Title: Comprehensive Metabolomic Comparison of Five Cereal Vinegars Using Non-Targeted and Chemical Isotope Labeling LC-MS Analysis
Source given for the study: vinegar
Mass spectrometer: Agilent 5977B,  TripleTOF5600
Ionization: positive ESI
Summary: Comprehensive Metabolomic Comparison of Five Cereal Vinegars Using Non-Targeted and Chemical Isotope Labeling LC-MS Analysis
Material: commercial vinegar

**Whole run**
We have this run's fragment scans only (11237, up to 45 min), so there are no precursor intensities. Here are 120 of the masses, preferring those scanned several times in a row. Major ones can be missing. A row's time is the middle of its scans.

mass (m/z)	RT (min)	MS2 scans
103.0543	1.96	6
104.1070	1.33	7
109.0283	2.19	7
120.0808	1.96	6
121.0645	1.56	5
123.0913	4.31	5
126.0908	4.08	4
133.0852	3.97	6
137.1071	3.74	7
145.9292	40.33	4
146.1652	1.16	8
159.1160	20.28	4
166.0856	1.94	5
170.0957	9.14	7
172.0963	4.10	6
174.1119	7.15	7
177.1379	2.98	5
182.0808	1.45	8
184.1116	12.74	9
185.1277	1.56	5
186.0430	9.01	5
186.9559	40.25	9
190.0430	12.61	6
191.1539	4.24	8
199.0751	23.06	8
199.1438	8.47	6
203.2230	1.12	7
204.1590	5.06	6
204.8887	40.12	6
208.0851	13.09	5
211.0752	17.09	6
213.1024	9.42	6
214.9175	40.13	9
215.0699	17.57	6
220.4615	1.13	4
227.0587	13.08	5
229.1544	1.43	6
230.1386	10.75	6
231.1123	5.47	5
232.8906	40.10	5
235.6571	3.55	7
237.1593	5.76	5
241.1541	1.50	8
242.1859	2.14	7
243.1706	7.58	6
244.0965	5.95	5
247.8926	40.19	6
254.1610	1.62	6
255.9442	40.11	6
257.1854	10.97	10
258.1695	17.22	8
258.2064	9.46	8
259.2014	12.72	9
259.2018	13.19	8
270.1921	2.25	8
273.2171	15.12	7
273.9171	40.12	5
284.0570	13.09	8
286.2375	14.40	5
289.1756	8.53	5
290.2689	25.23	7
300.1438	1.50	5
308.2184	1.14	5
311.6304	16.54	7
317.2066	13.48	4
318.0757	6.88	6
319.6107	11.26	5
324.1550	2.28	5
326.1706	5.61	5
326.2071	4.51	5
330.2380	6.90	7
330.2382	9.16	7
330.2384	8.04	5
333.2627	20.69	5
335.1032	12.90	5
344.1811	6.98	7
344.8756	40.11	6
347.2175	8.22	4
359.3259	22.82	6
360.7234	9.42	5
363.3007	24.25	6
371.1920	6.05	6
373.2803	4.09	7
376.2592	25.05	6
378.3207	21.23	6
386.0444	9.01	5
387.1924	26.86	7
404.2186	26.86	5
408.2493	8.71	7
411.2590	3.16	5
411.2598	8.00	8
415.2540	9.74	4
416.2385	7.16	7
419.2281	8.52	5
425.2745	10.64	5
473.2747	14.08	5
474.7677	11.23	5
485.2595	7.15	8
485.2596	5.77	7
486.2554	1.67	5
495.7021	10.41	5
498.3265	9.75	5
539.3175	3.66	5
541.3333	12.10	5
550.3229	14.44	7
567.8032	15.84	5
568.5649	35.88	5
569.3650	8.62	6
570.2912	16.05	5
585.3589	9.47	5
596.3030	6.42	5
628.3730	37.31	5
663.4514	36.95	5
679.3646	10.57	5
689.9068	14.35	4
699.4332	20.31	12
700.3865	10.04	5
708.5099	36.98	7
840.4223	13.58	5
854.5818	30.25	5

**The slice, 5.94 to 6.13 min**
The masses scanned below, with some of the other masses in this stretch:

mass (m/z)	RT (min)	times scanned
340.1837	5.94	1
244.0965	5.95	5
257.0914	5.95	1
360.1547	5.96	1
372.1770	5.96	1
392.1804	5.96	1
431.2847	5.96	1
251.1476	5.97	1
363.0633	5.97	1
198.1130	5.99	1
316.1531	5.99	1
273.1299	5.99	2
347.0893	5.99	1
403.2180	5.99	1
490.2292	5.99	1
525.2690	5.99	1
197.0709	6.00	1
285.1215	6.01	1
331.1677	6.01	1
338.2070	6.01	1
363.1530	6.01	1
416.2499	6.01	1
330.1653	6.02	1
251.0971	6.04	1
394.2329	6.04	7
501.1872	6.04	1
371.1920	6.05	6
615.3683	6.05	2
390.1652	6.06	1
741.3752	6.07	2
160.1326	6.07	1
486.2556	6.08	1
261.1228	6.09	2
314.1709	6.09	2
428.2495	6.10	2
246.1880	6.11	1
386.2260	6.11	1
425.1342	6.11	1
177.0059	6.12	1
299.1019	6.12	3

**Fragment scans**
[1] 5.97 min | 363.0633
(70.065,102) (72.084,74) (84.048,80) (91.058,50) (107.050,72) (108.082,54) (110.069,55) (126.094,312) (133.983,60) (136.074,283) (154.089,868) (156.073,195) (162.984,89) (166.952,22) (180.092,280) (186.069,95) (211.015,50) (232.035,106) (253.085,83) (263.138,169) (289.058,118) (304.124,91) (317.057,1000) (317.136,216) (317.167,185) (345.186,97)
Neutral losses: CH2O2 to 317.057. Fragments with one fitting formula: 107.050 C7H7O+, 70.065 C4H8N+. No formula scored well. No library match.

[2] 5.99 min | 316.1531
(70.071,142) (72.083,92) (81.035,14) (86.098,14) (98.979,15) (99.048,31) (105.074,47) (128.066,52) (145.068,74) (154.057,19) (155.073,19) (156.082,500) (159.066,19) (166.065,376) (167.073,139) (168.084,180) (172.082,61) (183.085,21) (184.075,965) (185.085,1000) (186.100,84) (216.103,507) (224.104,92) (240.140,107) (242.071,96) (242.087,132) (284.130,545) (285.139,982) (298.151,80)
Neutral losses: CH4O to 284.130. No formula scored well. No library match.

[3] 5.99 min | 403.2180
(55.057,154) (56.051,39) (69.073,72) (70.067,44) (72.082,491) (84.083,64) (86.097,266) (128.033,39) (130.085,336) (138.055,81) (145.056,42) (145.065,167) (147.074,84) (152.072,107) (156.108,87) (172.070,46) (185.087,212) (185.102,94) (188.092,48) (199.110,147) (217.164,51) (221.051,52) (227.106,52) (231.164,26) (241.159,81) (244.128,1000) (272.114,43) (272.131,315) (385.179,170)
Fragments with one fitting formula: 86.097 C5H12N+, 72.082 C4H10N+. Commonly read as 86.097 (leucine or isoleucine immonium), though other structures fit. No formula scored well. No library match.

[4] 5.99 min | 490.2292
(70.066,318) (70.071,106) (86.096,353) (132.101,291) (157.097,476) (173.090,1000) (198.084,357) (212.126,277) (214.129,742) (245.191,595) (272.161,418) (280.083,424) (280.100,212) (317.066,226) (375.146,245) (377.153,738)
C21H33N5NaO7+; most likely C21H33N5O7 as [M+Na]+. No structure assigned. Another ion of the same compound would help confirm this.
Peak formulas, by exact mass:
  70.066: C4H8N+
  86.096: C5H12N+
  132.101: C6H14NO2+
  157.097: C7H13N2O2+
  173.090: C5H14N2NaO3+
  214.129: C8H16N5O2+
  245.191: C17H25O+
  280.083: C13H14NO6+
  280.100: C9H15N5NaO4+

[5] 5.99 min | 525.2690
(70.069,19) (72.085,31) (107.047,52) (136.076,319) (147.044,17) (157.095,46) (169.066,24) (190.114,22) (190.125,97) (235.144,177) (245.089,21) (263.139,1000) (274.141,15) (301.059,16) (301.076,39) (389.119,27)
The ion is C28H37N4O6+.
Peak formulas, by exact mass:
  136.076: C8H10NO+
  235.144: C13H19N2O2+
  263.139: C14H19N2O3+

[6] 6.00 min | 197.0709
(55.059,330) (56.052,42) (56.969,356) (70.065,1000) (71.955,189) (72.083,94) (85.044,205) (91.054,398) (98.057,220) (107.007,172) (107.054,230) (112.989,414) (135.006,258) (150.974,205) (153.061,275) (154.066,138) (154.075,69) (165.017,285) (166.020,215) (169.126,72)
Neutral losses: HNCO to 154.066. Fragments with one fitting formula: 70.065 C4H8N+. Commonly read as 70.065 (proline immonium), though other structures fit. No formula scored well. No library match.

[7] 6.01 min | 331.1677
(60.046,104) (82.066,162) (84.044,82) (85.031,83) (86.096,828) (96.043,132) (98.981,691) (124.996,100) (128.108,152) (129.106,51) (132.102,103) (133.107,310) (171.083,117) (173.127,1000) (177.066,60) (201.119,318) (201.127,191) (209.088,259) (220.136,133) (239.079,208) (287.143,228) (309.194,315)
Fragments with one fitting formula: 128.108 C7H14NO+, 86.096 C5H12N+, 84.044 C4H6NO+. Commonly read as 86.096 (leucine or isoleucine immonium), though other structures fit. No formula scored well. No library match.

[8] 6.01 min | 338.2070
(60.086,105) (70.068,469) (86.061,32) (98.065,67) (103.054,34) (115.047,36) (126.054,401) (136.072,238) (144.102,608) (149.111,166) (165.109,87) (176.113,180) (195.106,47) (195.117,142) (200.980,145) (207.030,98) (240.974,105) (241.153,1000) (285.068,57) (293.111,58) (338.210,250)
The ion is C17H28N3O4+. This scan alone may not settle the call.

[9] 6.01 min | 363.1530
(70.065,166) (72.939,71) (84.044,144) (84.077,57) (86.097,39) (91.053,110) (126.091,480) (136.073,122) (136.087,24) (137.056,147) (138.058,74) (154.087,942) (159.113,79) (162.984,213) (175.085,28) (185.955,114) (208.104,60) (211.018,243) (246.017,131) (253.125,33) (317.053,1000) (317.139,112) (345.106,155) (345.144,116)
Neutral losses: H2O to 345.144. Fragments with one fitting formula: 84.044 C4H6NO+, 70.065 C4H8N+. Commonly read as 70.065 (proline immonium), though other structures fit. No formula scored well. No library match.

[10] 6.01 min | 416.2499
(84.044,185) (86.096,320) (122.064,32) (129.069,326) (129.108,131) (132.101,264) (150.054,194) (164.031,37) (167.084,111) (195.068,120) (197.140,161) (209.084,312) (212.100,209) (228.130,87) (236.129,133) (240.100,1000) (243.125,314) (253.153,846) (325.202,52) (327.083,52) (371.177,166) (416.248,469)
Fragments with one fitting formula: 86.096 C5H12N+, 84.044 C4H6NO+. Commonly read as 86.096 (leucine or isoleucine immonium), 84.044 (glutamate or glutamine fragment), though other structures fit. No formula scored well. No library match.

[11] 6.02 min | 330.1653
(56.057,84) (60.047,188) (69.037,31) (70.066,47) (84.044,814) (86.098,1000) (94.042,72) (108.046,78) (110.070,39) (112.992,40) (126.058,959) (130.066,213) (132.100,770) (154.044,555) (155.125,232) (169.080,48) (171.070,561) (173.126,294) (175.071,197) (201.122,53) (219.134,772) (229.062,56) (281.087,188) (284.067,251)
Ion formula probably C14H24N3O6+. Some main peaks are unassigned, so the spectrum may be mixed.

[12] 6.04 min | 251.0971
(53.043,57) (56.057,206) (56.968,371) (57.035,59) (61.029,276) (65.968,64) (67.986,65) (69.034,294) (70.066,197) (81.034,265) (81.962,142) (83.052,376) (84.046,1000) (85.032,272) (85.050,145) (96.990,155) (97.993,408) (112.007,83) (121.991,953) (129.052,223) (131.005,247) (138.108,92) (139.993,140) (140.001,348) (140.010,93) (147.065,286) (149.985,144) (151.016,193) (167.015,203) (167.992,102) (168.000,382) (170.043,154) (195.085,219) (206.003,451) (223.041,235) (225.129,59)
Fragments with one fitting formula: 81.034 C5H5O+, 70.066 C4H8N+, 61.029 C2H5O2+. Commonly read as 70.066 (proline immonium), though other structures fit. No formula scored well. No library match.

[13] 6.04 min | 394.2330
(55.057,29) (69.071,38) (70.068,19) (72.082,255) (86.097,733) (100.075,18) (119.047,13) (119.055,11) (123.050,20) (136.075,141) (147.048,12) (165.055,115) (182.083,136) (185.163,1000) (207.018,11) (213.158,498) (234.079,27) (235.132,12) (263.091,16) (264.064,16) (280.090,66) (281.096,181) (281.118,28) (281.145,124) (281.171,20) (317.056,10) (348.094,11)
The ion is C20H32N3O5+. This scan alone may not settle the call.

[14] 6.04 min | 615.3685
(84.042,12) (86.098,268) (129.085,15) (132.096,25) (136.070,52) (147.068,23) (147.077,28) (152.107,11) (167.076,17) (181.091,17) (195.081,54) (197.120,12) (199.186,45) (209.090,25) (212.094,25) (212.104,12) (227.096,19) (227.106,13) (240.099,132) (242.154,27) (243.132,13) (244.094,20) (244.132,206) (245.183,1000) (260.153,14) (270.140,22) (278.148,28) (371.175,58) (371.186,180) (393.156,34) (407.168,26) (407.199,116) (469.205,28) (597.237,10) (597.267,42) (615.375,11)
Ion formula probably C28H51N6O9+. This scan alone may not settle the call.

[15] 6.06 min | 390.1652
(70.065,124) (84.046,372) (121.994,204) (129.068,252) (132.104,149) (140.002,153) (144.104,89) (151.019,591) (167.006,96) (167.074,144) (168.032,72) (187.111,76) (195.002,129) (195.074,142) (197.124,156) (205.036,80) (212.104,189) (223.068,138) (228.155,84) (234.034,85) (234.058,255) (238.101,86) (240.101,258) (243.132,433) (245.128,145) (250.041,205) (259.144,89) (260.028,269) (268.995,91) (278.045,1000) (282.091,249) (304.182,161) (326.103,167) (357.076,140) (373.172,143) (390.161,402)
Fragments with one fitting formula: 70.065 C4H8N+. No formula scored well. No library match.

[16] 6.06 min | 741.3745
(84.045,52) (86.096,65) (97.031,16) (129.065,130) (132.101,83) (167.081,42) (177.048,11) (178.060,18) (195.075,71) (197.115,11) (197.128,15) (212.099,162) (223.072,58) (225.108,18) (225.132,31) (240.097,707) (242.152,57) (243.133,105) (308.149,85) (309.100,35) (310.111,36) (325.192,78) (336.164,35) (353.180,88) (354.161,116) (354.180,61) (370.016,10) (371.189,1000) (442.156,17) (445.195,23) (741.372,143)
The ion at 371.189 would be the monomer if this is a proton-bound dimer. Fragments with one fitting formula: 129.065 C5H9N2O2+, 86.096 C5H12N+, 84.045 C4H6NO+. No formula scored well. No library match.

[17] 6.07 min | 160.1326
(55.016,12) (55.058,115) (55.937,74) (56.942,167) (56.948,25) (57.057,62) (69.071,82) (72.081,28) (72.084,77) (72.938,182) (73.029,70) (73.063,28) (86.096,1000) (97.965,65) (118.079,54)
The ion is C8H18NO2+. Likely class: Carboxylic acids and derivatives.
Peak formulas, by exact mass:
  69.071: C5H9+ loss of C3H9NO2
  73.029: C3H5O2+ loss of C5H13N
  86.096: C5H12N+ loss of C3H6O2

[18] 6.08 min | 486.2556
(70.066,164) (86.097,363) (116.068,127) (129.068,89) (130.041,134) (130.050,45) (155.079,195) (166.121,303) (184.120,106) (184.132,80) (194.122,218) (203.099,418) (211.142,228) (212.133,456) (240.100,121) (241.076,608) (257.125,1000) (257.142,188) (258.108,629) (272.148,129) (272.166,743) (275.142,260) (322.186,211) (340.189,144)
Ion formula probably C21H36N5O8+. This spectrum alone may not be enough to confirm it.
Peak formulas, by exact mass:
  70.066: C4H8N+
  86.097: C5H12N+
  130.041: C7H4N3+
  130.050: C5H8NO3+
  166.121: C8H14N4+•
  184.120: C7H14N5O+
  211.142: C9H17N5O+•
  241.076: C17H9N2+
  257.142: C16H19NO2+•
  258.108: C10H16N3O5+
  272.166: C17H22NO2+

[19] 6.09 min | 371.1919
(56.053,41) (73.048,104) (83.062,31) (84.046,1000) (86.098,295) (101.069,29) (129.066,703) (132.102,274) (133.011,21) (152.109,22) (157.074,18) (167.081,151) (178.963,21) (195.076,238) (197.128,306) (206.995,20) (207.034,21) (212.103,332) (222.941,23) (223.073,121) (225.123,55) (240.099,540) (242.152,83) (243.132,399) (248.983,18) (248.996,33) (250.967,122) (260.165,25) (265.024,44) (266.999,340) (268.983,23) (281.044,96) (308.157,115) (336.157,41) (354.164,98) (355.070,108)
C16H27N4O6+; most likely C16H26N4O6 as [M+H]+. No structure assigned.
Peak formulas, by exact mass:
  129.066: C5H9N2O2+
  132.102: C6H14NO2+
  167.081: C8H11N2O2+
  195.076: C9H11N2O3+
  197.128: C10H17N2O2+
  212.103: C9H14N3O3+
  223.073: C10H11N2O4+
  225.123: C11H17N2O3+
  240.099: C10H14N3O4+
  243.132: C6H19N4O6+
  336.157: C16H22N3O5+ loss of H2O + NH3
Structure candidates for C16H26N4O6 [M+H]+, most likely first:
  CC(C)CC(NC(=O)C(CCC(N)=O)NC(=O)C1CCC(=O)N1)C(=O)O (in silico) (9%)
  CCC(C)C(NC(=O)C(CCC(N)=O)NC(=O)C1CCC(=O)N1)C(=O)O (in silico) (3%)
  other (88%)

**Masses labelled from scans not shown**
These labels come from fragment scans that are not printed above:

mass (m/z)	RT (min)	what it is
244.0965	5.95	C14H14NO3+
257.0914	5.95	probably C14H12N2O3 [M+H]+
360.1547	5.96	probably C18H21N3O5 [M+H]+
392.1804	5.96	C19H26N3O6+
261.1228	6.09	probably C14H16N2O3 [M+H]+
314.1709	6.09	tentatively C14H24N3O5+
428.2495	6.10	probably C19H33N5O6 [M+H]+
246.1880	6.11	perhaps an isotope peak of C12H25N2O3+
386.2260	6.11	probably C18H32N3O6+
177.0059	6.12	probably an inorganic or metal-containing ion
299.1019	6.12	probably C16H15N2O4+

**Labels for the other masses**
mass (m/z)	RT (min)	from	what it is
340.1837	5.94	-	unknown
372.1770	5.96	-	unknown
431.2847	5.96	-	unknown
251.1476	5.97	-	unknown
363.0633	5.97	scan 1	unknown
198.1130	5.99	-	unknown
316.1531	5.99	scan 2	unknown
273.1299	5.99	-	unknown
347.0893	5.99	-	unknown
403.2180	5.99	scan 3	unknown
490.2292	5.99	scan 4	probably C21H33N5O7 [M+Na]+
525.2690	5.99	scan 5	C28H37N4O6+
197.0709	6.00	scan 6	unknown
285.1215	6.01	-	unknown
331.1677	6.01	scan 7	unknown
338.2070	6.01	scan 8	probably C17H28N3O4+
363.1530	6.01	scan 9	unknown
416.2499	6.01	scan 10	unknown
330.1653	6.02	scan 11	tentatively C14H24N3O6+ (the spectrum may be mixed)
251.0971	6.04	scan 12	unknown
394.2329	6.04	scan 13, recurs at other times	probably C20H32N3O5+ (perhaps background, or a peak's tail)
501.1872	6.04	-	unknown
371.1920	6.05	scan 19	probably C16H26N4O6 [M+H]+
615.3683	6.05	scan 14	tentatively C28H51N6O9+
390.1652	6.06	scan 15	unknown
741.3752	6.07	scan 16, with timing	probably [2M+H]+ of the molecule that gives 371.1920 (C16H26N4O6)
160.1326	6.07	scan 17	C8H18NO2+
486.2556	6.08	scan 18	tentatively C21H36N5O8+
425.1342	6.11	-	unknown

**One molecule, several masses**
- At 6.05 min, 2 masses probably come from one molecule, C16H26N4O6: 371.1920 [M+H]+ and 741.3752 [2M+H]+.